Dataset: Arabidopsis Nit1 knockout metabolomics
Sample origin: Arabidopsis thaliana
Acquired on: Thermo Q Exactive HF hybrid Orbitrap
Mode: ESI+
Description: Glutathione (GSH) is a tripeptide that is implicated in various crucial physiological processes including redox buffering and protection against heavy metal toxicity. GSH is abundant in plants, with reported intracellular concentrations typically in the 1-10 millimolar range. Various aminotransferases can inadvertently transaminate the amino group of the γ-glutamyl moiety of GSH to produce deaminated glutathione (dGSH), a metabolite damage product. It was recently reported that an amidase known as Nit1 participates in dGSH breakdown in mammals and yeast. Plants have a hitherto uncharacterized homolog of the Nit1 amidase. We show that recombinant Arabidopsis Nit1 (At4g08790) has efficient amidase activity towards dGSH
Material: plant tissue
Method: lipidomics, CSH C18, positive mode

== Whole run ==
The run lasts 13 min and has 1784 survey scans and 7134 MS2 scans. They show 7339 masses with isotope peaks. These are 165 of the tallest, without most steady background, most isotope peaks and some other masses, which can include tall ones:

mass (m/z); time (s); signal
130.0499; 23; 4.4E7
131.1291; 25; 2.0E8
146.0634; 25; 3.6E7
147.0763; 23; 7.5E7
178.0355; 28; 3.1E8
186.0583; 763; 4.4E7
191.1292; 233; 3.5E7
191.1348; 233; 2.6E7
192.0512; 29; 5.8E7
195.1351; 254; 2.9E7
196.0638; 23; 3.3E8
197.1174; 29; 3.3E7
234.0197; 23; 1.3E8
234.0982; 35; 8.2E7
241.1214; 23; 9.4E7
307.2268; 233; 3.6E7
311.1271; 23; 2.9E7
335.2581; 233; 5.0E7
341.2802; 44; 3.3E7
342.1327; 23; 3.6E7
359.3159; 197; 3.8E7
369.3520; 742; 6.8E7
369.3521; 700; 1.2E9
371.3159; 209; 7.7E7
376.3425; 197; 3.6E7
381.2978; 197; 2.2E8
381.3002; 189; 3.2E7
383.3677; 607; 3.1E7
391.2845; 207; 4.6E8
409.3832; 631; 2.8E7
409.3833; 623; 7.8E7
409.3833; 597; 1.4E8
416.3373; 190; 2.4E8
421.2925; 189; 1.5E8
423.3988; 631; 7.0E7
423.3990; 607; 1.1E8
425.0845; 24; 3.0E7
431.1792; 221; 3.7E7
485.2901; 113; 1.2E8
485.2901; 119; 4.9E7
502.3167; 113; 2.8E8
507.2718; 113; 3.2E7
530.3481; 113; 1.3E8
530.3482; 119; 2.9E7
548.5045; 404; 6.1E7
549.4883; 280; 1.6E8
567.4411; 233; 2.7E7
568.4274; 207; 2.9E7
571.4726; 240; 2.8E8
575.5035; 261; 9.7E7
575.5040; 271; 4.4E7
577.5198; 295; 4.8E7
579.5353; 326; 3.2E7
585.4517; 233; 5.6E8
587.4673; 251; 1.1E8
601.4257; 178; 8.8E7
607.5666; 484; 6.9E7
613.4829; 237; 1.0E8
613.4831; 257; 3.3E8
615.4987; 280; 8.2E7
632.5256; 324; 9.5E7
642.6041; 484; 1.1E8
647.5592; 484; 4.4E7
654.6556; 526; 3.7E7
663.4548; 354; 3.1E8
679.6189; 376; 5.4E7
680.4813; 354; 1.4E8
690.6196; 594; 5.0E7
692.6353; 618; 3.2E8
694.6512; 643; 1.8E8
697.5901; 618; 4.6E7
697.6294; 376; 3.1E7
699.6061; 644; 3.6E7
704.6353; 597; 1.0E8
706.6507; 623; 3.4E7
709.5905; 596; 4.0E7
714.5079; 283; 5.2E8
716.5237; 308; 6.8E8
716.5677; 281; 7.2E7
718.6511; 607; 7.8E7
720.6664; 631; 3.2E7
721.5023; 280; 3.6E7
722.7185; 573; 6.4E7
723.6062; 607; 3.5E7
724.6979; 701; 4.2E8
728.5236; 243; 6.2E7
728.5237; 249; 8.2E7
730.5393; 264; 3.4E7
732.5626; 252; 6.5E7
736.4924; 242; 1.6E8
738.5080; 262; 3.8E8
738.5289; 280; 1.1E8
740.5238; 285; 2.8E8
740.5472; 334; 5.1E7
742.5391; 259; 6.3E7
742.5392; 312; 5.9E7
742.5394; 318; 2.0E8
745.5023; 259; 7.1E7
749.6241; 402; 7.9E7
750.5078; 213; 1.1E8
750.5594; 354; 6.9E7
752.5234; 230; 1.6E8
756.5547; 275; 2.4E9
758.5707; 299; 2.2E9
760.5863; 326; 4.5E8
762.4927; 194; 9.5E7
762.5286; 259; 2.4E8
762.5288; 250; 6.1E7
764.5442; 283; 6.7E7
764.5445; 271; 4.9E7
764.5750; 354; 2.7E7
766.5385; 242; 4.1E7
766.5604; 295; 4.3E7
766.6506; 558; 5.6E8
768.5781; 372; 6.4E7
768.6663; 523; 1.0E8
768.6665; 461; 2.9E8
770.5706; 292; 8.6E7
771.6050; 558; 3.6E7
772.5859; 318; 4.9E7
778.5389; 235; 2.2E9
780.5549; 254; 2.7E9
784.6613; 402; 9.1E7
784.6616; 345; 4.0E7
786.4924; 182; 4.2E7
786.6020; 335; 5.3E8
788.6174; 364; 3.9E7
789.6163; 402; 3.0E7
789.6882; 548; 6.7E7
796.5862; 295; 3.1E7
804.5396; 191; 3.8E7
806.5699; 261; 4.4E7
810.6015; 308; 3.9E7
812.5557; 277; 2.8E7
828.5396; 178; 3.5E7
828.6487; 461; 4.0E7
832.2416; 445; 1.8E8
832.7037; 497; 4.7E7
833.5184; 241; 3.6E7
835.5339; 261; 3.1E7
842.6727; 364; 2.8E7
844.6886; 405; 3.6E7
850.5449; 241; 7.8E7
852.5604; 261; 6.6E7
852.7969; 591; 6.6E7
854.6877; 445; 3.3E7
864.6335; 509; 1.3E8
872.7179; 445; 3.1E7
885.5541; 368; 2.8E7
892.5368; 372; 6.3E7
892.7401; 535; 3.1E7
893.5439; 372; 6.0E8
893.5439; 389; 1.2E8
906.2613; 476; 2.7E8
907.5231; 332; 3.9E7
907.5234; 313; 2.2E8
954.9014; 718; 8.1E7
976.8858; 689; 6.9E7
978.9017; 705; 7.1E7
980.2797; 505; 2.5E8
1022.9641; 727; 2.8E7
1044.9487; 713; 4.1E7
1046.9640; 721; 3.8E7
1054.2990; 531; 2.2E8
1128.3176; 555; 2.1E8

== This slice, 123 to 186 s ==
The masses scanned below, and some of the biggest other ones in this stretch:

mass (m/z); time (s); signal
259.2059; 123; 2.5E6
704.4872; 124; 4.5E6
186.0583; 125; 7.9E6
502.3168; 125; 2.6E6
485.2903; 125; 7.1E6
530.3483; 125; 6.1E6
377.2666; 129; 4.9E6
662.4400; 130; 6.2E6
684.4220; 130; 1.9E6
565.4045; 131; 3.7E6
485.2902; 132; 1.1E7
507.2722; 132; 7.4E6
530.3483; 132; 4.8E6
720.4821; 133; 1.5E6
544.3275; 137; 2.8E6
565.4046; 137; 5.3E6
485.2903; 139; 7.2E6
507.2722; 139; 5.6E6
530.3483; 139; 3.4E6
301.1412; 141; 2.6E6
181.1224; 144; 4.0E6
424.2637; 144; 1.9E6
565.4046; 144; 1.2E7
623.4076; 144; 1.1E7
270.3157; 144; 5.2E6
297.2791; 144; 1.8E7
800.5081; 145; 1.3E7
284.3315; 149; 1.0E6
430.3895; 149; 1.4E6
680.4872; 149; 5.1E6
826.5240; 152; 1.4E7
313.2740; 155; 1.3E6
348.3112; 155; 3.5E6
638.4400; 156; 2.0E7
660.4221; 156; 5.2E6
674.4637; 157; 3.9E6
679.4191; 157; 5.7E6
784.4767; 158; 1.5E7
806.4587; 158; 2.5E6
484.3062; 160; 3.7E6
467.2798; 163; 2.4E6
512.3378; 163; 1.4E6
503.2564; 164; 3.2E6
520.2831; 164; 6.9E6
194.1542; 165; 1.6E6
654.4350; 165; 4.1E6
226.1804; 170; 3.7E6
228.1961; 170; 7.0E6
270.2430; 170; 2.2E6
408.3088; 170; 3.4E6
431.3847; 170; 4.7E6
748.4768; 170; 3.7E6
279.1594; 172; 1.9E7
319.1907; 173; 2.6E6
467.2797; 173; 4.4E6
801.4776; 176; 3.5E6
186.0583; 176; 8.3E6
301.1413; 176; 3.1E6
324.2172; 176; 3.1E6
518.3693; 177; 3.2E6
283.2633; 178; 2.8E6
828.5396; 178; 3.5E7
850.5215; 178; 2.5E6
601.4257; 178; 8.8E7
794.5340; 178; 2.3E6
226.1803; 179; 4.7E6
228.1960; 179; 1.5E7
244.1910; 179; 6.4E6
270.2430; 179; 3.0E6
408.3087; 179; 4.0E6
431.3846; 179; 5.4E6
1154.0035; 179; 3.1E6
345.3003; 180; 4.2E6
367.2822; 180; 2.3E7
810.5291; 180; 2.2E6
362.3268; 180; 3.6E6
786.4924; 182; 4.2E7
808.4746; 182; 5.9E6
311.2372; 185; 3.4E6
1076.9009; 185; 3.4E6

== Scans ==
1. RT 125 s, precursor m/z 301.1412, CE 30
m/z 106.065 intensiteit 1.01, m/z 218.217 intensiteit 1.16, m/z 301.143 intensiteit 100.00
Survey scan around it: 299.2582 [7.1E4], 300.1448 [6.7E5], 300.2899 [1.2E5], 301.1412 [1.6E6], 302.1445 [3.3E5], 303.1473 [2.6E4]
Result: Ion formula C16H22NaO4+; adduct and structure open. This scan alone may not settle the call.

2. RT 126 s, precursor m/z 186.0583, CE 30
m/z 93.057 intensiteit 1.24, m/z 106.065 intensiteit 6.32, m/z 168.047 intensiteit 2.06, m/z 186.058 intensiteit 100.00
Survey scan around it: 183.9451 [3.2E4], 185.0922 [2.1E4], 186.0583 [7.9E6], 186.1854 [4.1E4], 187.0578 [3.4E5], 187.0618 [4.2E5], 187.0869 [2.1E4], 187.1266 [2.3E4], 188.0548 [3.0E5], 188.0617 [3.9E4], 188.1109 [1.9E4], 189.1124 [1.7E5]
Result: Tentative composition C8H12NO2S+. This spectrum alone may not be enough to confirm it. (p = 0.73).
Peak formulas, by exact mass: 93.057 = C6H7N+• | 106.065 = C7H8N+ | 168.047 = C8H10NOS+ | 186.058 = C8H12NO2S+ (precursor)

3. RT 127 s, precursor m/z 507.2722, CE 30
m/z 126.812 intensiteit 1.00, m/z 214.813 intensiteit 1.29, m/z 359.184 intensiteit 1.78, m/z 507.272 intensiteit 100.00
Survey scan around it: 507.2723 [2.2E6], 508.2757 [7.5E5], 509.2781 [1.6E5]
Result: Ion formula C29H40NaO6+; adduct and structure open. This scan alone may not settle the call.

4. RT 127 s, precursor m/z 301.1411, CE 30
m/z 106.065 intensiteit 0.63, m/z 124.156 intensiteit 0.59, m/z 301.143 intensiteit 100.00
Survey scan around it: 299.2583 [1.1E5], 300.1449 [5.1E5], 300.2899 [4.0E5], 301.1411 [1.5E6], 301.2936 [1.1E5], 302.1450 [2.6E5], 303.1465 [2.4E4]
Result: Ion formula C16H22NaO4+; adduct and structure open. This scan alone may not settle the call.

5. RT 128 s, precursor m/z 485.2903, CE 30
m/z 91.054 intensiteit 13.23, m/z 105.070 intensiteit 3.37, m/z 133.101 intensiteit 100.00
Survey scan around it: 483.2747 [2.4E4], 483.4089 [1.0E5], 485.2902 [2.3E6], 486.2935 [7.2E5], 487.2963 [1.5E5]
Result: C29H40O6, [M+H]+: CCCc1ccc(C2OC(C(O)CO)C3OC(c4ccc(CCC)cc4)OC(CCC)C3O2)cc1 or an isomer (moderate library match).
Peak formulas, by exact mass: 91.054 = C7H7+ | 105.070 = C8H9+ | 133.101 = C10H13+

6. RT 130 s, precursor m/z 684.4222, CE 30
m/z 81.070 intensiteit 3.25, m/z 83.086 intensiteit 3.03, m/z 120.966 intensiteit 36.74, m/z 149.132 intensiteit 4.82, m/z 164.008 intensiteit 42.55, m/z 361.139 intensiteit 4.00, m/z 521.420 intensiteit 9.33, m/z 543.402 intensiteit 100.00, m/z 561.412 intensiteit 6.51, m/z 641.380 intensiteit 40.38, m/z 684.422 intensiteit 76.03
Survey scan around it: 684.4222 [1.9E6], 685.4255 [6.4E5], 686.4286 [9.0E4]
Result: Tentative composition C34H64NNaO9P+.
Peak formulas, by exact mass: 149.132 = C11H17+ | 164.008 = C2H8NNaO4P+ | 361.139 = C14H27NaO7P+ | 521.420 = C32H57O5+ | 543.402 = C32H56NaO5+ | 561.412 = C32H58NaO6+ | 641.380 = C32H59NaO9P+ | 684.422 = C34H64NNaO9P+ (precursor)

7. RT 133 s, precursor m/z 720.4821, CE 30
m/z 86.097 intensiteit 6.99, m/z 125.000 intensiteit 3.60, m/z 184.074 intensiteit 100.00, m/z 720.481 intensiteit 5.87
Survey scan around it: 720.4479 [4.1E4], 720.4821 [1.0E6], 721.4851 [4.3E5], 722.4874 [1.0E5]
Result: Tentative composition C37H71NO10P+. (p = 0.75). Likely class: Glycerophospholipids.
Peak formulas, by exact mass: 86.097 = C5H12N+ | 184.074 = C5H15NO4P+ | 720.481 = C37H71NO10P+ (precursor)

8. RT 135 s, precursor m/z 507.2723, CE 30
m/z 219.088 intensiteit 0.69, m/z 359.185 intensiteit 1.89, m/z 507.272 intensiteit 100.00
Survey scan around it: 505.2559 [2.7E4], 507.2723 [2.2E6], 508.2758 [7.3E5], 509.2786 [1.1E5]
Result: Comes out with scan 5, and the two masses fit one molecule, C29H40O6, as [M+H]+ there and [M+Na]+ here. The ion is then C29H40NaO6+.
Peak formulas, by exact mass: 359.185 = C21H27O5+ | 507.272 = C29H40NaO6+ (precursor)
Possible structures for C29H40O6 [M+Na]+ (probability): CCCc1ccc(C2OC(C(O)CO)C3OC(c4ccc(CCC)cc4)OC(CCC)C3O2)cc1: 0.23 | other: 0.77

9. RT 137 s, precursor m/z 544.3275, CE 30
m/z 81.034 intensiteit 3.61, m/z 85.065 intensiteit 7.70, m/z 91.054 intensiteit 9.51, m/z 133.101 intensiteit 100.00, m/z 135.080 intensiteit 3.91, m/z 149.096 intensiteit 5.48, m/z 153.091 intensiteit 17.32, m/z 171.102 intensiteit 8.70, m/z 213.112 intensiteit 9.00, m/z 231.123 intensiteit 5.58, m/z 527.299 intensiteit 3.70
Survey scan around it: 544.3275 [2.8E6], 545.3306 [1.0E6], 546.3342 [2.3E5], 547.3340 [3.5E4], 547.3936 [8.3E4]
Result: Ion formula C31H46NO7+; adduct and structure open. (p = 0.95).
Peak formulas, by exact mass: 85.065 = C5H9O+ | 91.054 = C7H7+ | 133.101 = C10H13+ | 149.096 = C10H13O+ | 153.091 = C9H13O2+ | 171.102 = C9H15O3+ | 213.112 = C11H17O4+ | 231.123 = C11H19O5+

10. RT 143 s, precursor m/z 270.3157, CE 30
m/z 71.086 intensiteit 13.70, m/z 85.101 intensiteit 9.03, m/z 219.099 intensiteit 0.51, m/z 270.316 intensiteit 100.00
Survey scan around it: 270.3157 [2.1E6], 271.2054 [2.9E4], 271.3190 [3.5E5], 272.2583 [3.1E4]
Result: Ion formula C18H40N+; adduct and structure open. (p = 1.00). Likely class: Organonitrogen compounds.
Peak formulas, by exact mass: 71.086 = C5H11+ | 85.101 = C6H13+ | 270.316 = C18H40N+ (precursor)

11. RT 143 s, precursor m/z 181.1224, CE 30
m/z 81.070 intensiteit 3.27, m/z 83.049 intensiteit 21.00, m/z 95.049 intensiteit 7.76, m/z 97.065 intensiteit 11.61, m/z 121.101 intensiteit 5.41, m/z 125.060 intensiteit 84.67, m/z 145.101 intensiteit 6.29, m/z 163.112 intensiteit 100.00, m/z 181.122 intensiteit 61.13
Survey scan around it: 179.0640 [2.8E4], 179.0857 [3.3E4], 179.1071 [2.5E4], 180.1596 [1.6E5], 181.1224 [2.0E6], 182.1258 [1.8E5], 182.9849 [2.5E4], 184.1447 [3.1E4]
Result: Ion formula C11H17O2+; adduct and structure open. (p = 1.00).
Peak formulas, by exact mass: 83.049 = C5H7O+ | 95.049 = C6H7O+ | 97.065 = C6H9O+ | 125.060 = C7H9O2+ | 145.101 = C11H13+ | 163.112 = C11H15O+ | 181.122 = C11H17O2+ (precursor)

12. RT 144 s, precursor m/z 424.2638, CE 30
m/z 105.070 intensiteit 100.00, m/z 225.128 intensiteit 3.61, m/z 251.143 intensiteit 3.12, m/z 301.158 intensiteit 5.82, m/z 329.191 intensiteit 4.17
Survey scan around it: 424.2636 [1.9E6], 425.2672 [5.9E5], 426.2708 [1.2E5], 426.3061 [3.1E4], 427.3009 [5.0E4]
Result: Ion formula C30H34NO+; adduct and structure open. (p = 1.00).
Peak formulas, by exact mass: 105.070 = C8H9+ | 301.158 = C22H21O+ | 329.191 = C24H25O+
Possible structures for C30H30O [M+NH4]+ (probability): 2,4,5-tris(1-phenylethyl)phenol, CC(c1ccccc1)c1cc(C(C)c2ccccc2)c(C(C)c2ccccc2)cc1O: 0.23 | 2,3,6-tris(1-phenylethyl)phenol, CC(c1ccccc1)c1ccc(C(C)c2ccccc2)c(C(C)c2ccccc2)c1O: 0.14 | 2,4,6-tris(1-phenylethyl)phenol, CC(c1ccccc1)c1cc(C(C)c2ccccc2)c(O)c(C(C)c2ccccc2)c1: 0.08 | 2,3,5-tris(1-phenylethyl)phenol, CC(c1ccccc1)c1cc(O)c(C(C)c2ccccc2)c(C(C)c2ccccc2)c1: 0.05 | 3,4,5-tris(1-phenylethyl)phenol, CC(c1ccccc1)c1cc(O)cc(C(C)c2ccccc2)c1C(C)c1ccccc1: 0.04 | other: 0.46

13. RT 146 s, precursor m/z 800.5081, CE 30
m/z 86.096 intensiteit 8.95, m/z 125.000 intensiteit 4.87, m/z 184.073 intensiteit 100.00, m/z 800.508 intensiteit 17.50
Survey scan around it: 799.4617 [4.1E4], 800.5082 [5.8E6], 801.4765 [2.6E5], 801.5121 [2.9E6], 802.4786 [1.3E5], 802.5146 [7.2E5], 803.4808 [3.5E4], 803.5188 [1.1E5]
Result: Ion formula C42H75NO11P+; adduct and structure open. (p = 0.94).
Peak formulas, by exact mass: 86.096 = C5H12N+ | 125.000 = C2H6O4P+ | 184.073 = C5H15NO4P+ | 800.508 = C42H75NO11P+ (precursor)

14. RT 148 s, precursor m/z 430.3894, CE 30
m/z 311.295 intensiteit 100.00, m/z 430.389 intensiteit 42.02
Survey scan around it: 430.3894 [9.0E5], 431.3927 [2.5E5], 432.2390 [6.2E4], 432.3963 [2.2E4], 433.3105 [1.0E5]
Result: Ion formula C25H52NO4+; adduct and structure open. (p = 0.92).
Peak formulas, by exact mass: 311.295 = C20H39O2+ | 430.389 = C25H52NO4+ (precursor)

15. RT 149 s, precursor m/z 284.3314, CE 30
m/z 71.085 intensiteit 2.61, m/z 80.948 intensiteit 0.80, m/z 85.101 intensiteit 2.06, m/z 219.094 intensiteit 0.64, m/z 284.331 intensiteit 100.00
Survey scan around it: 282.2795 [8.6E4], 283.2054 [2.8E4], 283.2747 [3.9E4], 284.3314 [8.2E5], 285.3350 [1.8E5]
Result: Ion formula C19H42N+; adduct and structure open. (p = 1.00). Likely class: Organonitrogen compounds.
Peak formulas, by exact mass: 71.085 = C5H11+ | 85.101 = C6H13+ | 284.331 = C19H42N+ (precursor)

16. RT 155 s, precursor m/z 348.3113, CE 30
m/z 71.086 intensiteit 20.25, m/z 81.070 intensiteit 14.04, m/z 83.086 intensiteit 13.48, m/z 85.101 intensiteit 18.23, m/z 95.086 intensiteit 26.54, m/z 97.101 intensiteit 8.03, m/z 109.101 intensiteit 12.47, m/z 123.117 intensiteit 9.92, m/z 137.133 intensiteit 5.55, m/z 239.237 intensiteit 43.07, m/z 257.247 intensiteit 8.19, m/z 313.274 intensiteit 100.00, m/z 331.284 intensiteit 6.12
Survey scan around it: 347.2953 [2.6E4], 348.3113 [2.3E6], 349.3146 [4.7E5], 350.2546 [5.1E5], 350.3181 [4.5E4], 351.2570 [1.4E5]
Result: C19H38O4, seen as [M+NH4]+: MG 16:0. Class: monoacylglycerol.
Peak formulas, by exact mass: 71.086 = C5H11+ | 81.070 = C6H9+ | 83.086 = C6H11+ | 85.101 = C6H13+ | 95.086 = C7H11+ | 97.101 = C7H13+ | 109.101 = C8H13+ | 123.117 = C9H15+ | 137.133 = C10H17+ | 239.237 = C16H31O+ | 257.247 = C16H33O2+ | 313.274 = C19H37O3+ | 331.284 = C19H39O4+

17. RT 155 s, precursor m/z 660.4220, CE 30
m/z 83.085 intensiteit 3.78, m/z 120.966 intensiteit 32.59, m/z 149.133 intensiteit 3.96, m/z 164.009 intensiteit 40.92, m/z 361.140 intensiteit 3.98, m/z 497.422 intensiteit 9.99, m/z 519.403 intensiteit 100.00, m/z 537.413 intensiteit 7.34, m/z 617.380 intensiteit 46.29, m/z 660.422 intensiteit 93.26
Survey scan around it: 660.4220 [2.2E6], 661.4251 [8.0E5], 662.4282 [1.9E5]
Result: Tentatively the lipid PE 27:0;O (C32H64NO9P, [M+Na]+). (p = 0.53).
Peak formulas, by exact mass: 164.009 = C2H8NNaO4P+ | 497.422 = C30H57O5+ | 519.403 = C30H56NaO5+ | 537.413 = C30H58NaO6+ | 617.380 = C30H59NaO9P+ | 660.422 = C32H64NNaO9P+ (precursor)

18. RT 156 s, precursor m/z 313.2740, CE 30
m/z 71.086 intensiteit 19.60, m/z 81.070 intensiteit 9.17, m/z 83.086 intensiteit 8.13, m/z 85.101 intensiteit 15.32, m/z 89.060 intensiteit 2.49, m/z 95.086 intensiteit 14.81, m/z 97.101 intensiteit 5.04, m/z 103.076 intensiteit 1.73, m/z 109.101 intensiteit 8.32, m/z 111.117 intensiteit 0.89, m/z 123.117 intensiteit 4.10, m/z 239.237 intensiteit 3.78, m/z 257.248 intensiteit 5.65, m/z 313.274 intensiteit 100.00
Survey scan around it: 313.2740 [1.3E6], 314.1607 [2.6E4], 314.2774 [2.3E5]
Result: Ion formula C19H37O3+; adduct and structure open. (p = 1.00). Likely class: Glycerolipids.
Peak formulas, by exact mass: 71.086 = C5H11+ | 81.070 = C6H9+ | 83.086 = C6H11+ | 85.101 = C6H13+ | 95.086 = C7H11+ | 97.101 = C7H13+ | 103.076 = C5H11O2+ | 109.101 = C8H13+ | 111.117 = C8H15+ | 123.117 = C9H15+ | 239.237 = C16H31O+ | 257.248 = C16H33O2+ | 313.274 = C19H37O3+ (precursor)

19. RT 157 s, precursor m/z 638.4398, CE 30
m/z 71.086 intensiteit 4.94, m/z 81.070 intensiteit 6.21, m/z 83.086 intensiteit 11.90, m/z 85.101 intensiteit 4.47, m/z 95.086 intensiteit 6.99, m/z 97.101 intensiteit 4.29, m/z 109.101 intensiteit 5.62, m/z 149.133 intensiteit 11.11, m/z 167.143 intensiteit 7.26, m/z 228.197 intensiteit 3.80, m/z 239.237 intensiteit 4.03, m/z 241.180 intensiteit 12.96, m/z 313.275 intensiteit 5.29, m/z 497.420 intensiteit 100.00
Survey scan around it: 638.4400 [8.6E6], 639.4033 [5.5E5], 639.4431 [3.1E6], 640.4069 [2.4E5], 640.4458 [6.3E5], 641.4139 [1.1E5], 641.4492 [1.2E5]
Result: Appears at about the same time as scan 17, and together they fit one molecule, C32H64NO9P, as [M+Na]+ there and [M+H]+ here. So this ion is probably C32H65NO9P+.
Peak formulas, by exact mass: 71.086 = C5H11+ | 81.070 = C6H9+ | 83.086 = C6H11+ | 85.101 = C6H13+ | 95.086 = C7H11+ | 97.101 = C7H13+ | 109.101 = C8H13+ | 149.133 = C11H17+ | 167.143 = C11H19O+ | 239.237 = C16H31O+ | 241.180 = C14H25O3+ | 313.275 = C19H37O3+ | 497.420 = C30H57O5+

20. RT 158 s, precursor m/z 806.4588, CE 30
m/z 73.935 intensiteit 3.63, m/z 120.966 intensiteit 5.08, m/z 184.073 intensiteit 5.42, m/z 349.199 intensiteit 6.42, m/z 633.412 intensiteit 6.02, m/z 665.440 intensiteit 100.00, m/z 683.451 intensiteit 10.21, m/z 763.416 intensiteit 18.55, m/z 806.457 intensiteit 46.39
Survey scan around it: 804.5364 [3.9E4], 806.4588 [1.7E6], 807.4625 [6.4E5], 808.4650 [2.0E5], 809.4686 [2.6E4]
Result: Ion formula C41H70NNaO11P+; adduct and structure open. (p = 0.95). Likely class: Glycerophospholipids.
Peak formulas, by exact mass: 349.199 = C18H30NaO5+ | 763.416 = C39H65NaO11P+ | 806.457 = C41H70NNaO11P+ (precursor)

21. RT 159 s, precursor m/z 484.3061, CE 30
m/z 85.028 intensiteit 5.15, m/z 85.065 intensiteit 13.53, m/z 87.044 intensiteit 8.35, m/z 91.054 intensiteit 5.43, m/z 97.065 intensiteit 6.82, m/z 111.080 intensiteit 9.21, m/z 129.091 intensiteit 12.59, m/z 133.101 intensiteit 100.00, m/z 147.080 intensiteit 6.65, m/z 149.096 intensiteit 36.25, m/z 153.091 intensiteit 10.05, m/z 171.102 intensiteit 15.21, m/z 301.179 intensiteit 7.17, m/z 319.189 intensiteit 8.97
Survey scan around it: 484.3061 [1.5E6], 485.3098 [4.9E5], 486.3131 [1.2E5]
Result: Ion formula C29H42NO5+; adduct and structure open. (p = 1.00).
Peak formulas, by exact mass: 85.028 = C4H5O2+ | 85.065 = C5H9O+ | 87.044 = C4H7O2+ | 91.054 = C7H7+ | 97.065 = C6H9O+ | 111.080 = C7H11O+ | 129.091 = C7H13O2+ | 133.101 = C10H13+ | 147.080 = C10H11O+ | 149.096 = C10H13O+ | 153.091 = C9H13O2+ | 171.102 = C9H15O3+ | 301.179 = C19H25O3+

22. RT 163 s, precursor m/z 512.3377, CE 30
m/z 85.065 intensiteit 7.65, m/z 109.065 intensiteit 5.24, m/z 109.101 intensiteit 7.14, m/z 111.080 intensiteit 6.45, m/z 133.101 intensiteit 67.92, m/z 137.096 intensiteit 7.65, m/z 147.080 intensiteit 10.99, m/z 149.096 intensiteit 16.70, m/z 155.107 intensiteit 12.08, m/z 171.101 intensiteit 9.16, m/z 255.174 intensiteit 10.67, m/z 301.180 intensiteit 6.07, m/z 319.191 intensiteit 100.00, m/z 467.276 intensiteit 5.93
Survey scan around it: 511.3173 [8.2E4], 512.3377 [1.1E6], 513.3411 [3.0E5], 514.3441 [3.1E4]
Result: The ion is best explained as C31H46NO5+.
Peak formulas, by exact mass: 85.065 = C5H9O+ | 109.065 = C7H9O+ | 109.101 = C8H13+ | 111.080 = C7H11O+ | 133.101 = C10H13+ | 137.096 = C9H13O+ | 147.080 = C10H11O+ | 149.096 = C10H13O+ | 155.107 = C9H15O2+ | 171.101 = C9H15O3+ | 255.174 = C18H23O+ | 301.180 = C19H25O3+ | 319.191 = C19H27O4+

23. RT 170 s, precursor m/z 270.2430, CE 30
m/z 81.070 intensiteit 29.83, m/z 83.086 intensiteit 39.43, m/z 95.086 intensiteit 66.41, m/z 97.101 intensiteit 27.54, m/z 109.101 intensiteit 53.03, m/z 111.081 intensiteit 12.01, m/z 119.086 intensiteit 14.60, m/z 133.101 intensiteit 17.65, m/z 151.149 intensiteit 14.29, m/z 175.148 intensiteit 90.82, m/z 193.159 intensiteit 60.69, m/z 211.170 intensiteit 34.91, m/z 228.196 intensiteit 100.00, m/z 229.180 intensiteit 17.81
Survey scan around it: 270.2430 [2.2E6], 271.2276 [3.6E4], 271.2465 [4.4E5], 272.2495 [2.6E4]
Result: Ion formula C16H32NO2+; adduct and structure open. (p = 0.99).
Peak formulas, by exact mass: 81.070 = C6H9+ | 83.086 = C6H11+ | 95.086 = C7H11+ | 97.101 = C7H13+ | 109.101 = C8H13+ | 111.081 = C7H11O+ | 119.086 = C9H11+ | 133.101 = C10H13+ | 151.149 = C11H19+ | 175.148 = C13H19+ | 193.159 = C13H21O+ | 211.170 = C13H23O2+ | 228.196 = C13H26NO2+

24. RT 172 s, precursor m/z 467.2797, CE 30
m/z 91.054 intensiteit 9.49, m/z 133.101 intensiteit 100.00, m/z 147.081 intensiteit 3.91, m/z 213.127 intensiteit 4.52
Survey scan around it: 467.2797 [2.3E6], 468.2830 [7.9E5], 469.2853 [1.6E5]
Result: Tentative composition C29H39O5+. (p = 0.54).
Peak formulas, by exact mass: 91.054 = C7H7+ | 133.101 = C10H13+ | 213.127 = C15H17O+
Possible structures for C29H40O6 [M+H-H2O]+ (probability): CCCc1ccc(C2OC(C(O)CO)C3OC(c4ccc(CCC)cc4)OC(CCC)C3O2)cc1: 0.23 | other: 0.77

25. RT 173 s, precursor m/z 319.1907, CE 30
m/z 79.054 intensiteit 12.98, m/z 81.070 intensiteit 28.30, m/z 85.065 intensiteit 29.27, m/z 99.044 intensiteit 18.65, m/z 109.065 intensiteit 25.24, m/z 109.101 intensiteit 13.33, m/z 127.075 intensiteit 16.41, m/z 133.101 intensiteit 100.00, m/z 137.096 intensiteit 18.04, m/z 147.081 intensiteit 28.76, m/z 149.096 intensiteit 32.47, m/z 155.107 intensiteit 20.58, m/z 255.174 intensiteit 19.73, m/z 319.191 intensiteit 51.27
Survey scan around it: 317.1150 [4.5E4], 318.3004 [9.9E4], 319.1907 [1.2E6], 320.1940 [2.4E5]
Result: Ion formula C19H27O4+; adduct and structure open. (p = 0.96).
Peak formulas, by exact mass: 79.054 = C6H7+ | 81.070 = C6H9+ | 85.065 = C5H9O+ | 99.044 = C5H7O2+ | 109.065 = C7H9O+ | 109.101 = C8H13+ | 127.075 = C7H11O2+ | 133.101 = C10H13+ | 137.096 = C9H13O+ | 147.081 = C10H11O+ | 149.096 = C10H13O+ | 155.107 = C9H15O2+ | 255.174 = C18H23O+ | 319.191 = C19H27O4+ (precursor)

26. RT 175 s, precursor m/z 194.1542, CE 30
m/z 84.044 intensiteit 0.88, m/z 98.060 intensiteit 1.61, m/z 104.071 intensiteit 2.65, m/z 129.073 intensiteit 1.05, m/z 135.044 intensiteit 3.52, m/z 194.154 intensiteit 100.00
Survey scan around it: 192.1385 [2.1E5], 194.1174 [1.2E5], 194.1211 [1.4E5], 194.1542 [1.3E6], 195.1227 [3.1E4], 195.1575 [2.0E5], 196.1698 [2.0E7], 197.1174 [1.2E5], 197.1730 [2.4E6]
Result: Tentative composition C12H20NO+. This spectrum alone may not be enough to confirm it.

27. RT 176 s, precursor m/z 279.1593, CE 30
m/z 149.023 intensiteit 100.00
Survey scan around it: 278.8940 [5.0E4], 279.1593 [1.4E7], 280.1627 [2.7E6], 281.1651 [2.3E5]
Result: Tentatively Dibutyl phthalate, CCCCOC(=O)c1ccccc1C(=O)OCCCC or a related isomer (C16H22O4, [M+H]+). (p = 0.61). Likely class: Benzene and substituted derivatives.
Peak formulas, by exact mass: 149.023 = C8H5O3+
Possible structures for C16H22O4 [M+H]+ (probability): Dibutyl phthalate, CCCCOC(=O)c1ccccc1C(=O)OCCCC: 0.48 | Diisobutyl phthalate, CC(C)COC(=O)c1ccccc1C(=O)OCC(C)C: 0.07 | Octyl hydrogen phthalate, CCCCCCCCOC(=O)c1ccccc1C(=O)O: 0.06 | Butyl isobutyl phthalate, CCCCOC(=O)c1ccccc1C(=O)OCC(C)C: 0.03 | other: 0.36

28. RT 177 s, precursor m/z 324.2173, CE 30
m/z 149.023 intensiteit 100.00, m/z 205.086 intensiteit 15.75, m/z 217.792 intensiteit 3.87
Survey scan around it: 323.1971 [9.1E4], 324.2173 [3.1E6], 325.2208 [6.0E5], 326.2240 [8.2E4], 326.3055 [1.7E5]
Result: Tentatively 2-O-(3-methylbutyl) 1-O-pentyl benzene-1,2-dicarboxylate, CCCCCOC(=O)c1ccccc1C(=O)OCCC(C)C or a related isomer (C18H26O4, [M+NH4]+). (p = 0.51). Likely class: Benzene and substituted derivatives.
Peak formulas, by exact mass: 149.023 = C8H5O3+

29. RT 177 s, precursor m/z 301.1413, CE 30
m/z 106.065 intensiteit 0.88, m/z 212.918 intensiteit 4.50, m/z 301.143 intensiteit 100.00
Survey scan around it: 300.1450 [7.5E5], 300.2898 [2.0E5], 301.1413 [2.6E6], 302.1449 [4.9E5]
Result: Ion formula C16H22NaO4+; adduct and structure open. Another ion of the same compound would help confirm this.

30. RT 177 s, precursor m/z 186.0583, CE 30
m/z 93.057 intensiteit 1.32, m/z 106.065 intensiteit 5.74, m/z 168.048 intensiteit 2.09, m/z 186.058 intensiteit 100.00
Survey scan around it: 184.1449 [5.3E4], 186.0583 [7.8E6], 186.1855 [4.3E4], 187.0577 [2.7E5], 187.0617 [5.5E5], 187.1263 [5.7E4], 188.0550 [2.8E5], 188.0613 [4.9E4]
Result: Tentative composition C8H12NO2S+. This spectrum alone may not be enough to confirm it. (p = 0.81).
Peak formulas, by exact mass: 93.057 = C6H7N+• | 106.065 = C7H8N+ | 168.048 = C8H10NOS+ | 186.058 = C8H12NO2S+ (precursor)

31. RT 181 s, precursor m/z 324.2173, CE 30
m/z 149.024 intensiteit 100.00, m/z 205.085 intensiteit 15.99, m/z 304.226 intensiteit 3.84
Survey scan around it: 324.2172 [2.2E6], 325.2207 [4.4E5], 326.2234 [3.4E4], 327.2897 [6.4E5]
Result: Tentative composition C18H30NO4+. (p = 0.82). Likely class: Benzene and substituted derivatives.
Peak formulas, by exact mass: 149.024 = C8H5O3+

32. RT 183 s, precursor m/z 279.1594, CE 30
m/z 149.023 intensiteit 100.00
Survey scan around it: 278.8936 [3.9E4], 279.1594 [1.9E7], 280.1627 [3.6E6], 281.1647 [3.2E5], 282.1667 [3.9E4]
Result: Tentatively Dibutyl phthalate, CCCCOC(=O)c1ccccc1C(=O)OCCCC or a related isomer (C16H22O4, [M+H]+). (p = 0.61). Likely class: Benzene and substituted derivatives.
Peak formulas, by exact mass: 149.023 = C8H5O3+
Possible structures for C16H22O4 [M+H]+ (probability): Dibutyl phthalate, CCCCOC(=O)c1ccccc1C(=O)OCCCC: 0.48 | Diisobutyl phthalate, CC(C)COC(=O)c1ccccc1C(=O)OCC(C)C: 0.07 | Octyl hydrogen phthalate, CCCCCCCCOC(=O)c1ccccc1C(=O)O: 0.06 | Butyl isobutyl phthalate, CCCCOC(=O)c1ccccc1C(=O)OCC(C)C: 0.03 | other: 0.36

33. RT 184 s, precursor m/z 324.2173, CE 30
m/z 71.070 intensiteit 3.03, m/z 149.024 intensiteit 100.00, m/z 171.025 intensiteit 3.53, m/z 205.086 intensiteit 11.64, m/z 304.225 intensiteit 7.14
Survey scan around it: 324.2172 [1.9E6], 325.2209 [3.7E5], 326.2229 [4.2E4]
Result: C18H30NO4+; most likely C18H26O4 as [M+NH4]+. No structure assigned. (p = 0.96). Likely class: Benzene and substituted derivatives.
Peak formulas, by exact mass: 149.024 = C8H5O3+
Possible structures for C18H26O4 [M+NH4]+ (probability): 1-O-butyl 2-O-hexyl benzene-1,2-dicarboxylate, CCCCCCOC(=O)c1ccccc1C(=O)OCCCC: 0.13 | other: 0.87

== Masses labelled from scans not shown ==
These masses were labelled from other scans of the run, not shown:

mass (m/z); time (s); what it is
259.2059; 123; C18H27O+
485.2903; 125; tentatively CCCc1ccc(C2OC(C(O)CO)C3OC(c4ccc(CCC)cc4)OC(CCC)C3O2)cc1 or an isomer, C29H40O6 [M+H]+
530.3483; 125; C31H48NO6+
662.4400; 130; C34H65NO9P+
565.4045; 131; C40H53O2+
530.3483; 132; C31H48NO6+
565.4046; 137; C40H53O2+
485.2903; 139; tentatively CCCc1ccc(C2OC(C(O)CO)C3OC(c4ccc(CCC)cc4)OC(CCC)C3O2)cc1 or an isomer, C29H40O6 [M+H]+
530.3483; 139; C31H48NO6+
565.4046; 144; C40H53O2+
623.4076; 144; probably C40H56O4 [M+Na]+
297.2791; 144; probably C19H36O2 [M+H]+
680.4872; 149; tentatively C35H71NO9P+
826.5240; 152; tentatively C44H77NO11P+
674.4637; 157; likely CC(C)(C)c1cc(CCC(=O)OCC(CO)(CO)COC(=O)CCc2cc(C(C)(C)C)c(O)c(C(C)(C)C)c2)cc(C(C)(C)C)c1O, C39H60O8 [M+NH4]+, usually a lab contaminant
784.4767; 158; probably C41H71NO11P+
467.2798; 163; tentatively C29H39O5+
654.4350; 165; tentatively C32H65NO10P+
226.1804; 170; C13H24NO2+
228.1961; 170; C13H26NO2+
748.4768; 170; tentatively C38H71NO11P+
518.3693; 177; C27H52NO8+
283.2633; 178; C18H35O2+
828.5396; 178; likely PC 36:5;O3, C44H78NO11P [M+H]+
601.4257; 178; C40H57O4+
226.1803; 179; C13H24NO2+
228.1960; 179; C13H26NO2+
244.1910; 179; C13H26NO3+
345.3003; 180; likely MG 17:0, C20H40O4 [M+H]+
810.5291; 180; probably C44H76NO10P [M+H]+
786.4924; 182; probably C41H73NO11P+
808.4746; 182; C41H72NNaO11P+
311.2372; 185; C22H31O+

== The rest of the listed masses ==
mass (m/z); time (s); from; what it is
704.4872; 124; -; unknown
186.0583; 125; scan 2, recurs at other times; tentatively C8H12NO2S+ (perhaps background, or a peak's tail)
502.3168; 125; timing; probably [M+NH4]+ of the molecule that gives 485.2903 (C29H40O6)
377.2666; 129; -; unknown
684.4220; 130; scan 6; tentatively C34H64NNaO9P+
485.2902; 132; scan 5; tentatively CCCc1ccc(C2OC(C(O)CO)C3OC(c4ccc(CCC)cc4)OC(CCC)C3O2)cc1 or an isomer, C29H40O6 [M+H]+
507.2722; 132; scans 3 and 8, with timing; probably [M+Na]+ of the molecule that gives 485.2902 (C29H40O6)
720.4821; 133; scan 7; tentatively C37H71NO10P+
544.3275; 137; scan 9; C31H46NO7+
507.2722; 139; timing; probably [M+Na]+ of the molecule that gives 485.2903 (C29H40O6)
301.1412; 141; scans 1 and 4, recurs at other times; probably C16H22NaO4+ (perhaps background, or a peak's tail)
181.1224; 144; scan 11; C11H17O2+
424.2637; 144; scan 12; C30H34NO+
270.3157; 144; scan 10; C18H40N+
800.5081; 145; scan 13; C42H75NO11P+
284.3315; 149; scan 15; C19H42N+
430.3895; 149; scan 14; C25H52NO4+
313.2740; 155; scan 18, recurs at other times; C19H37O3+ (perhaps background, or a peak's tail)
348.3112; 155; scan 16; putatively MG 16:0, C19H38O4 [M+NH4]+
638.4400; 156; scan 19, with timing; probably [M+H]+ of the molecule that gives 660.4221 (tentatively PE 27:0;O)
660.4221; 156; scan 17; tentatively PE 27:0;O, C32H64NO9P [M+Na]+
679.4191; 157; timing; probably [M+Na]+ of the molecule that gives 674.4637 (C39H60O8), usually a lab contaminant
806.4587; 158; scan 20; C41H70NNaO11P+
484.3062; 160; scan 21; C29H42NO5+
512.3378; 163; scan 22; C31H46NO5+
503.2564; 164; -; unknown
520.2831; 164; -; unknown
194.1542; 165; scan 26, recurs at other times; tentatively C12H20NO+ (perhaps background, or a peak's tail)
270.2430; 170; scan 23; C16H32NO2+
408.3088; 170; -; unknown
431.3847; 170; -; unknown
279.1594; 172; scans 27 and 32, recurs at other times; tentatively Dibutyl phthalate or an isomer, C16H22O4 [M+H]+, usually a lab contaminant (perhaps background, or a peak's tail)
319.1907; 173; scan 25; C19H27O4+
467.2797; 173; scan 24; tentatively C29H39O5+
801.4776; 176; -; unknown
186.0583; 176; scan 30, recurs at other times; tentatively C8H12NO2S+ (perhaps background, or a peak's tail)
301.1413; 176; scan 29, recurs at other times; probably C16H22NaO4+ (perhaps background, or a peak's tail)
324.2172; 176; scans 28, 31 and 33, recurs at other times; tentatively 2-O-(3-methylbutyl) 1-O-pentyl benzene-1,2-dicarboxylate or an isomer, C18H26O4 [M+NH4]+, usually a lab contaminant (perhaps background, or a peak's tail)
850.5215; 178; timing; probably [M+Na]+ of the molecule that gives 828.5396 (likely PC 36:5;O3)
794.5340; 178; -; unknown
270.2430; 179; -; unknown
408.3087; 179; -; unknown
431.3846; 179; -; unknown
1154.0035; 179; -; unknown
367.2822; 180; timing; probably [M+Na]+ of the molecule that gives 345.3003 (likely MG 17:0)
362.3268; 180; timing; probably [M+NH4]+ of the molecule that gives 345.3003 (likely MG 17:0)
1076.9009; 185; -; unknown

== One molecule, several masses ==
- At 125 s, 2 masses probably come from one molecule, tentatively CCCc1ccc(C2OC(C(O)CO)C3OC(c4ccc(CCC)cc4)OC(CCC)C3O2)cc1 or an isomer (C29H40O6): 485.2903 [M+H]+ and 502.3168 [M+NH4]+.
- At 132 s, 2 masses probably come from one molecule, tentatively CCCc1ccc(C2OC(C(O)CO)C3OC(c4ccc(CCC)cc4)OC(CCC)C3O2)cc1 or an isomer (C29H40O6): 485.2902 [M+H]+ and 507.2722 [M+Na]+.
- At 139 s, 2 masses probably come from one molecule, tentatively CCCc1ccc(C2OC(C(O)CO)C3OC(c4ccc(CCC)cc4)OC(CCC)C3O2)cc1 or an isomer (C29H40O6): 485.2903 [M+H]+ and 507.2722 [M+Na]+.
- At 156 s, 2 masses probably come from one molecule, tentatively PE 27:0;O (C32H64NO9P): 660.4221 [M+Na]+ and 638.4400 [M+H]+.
- At 157 s, 2 masses probably come from one molecule, likely CC(C)(C)c1cc(CCC(=O)OCC(CO)(CO)COC(=O)CCc2cc(C(C)(C)C)c(O)c(C(C)(C)C)c2)cc(C(C)(C)C)c1O (C39H60O8), usually a lab contaminant: 674.4637 [M+NH4]+ and 679.4191 [M+Na]+.
- At 178 s, 2 masses probably come from one molecule, likely PC 36:5;O3 (C44H78NO11P): 828.5396 [M+H]+ and 850.5215 [M+Na]+.
- At 180 s, 3 masses probably come from one molecule, likely MG 17:0 (C20H40O4): 345.3003 [M+H]+, 367.2822 [M+Na]+ and 362.3268 [M+NH4]+.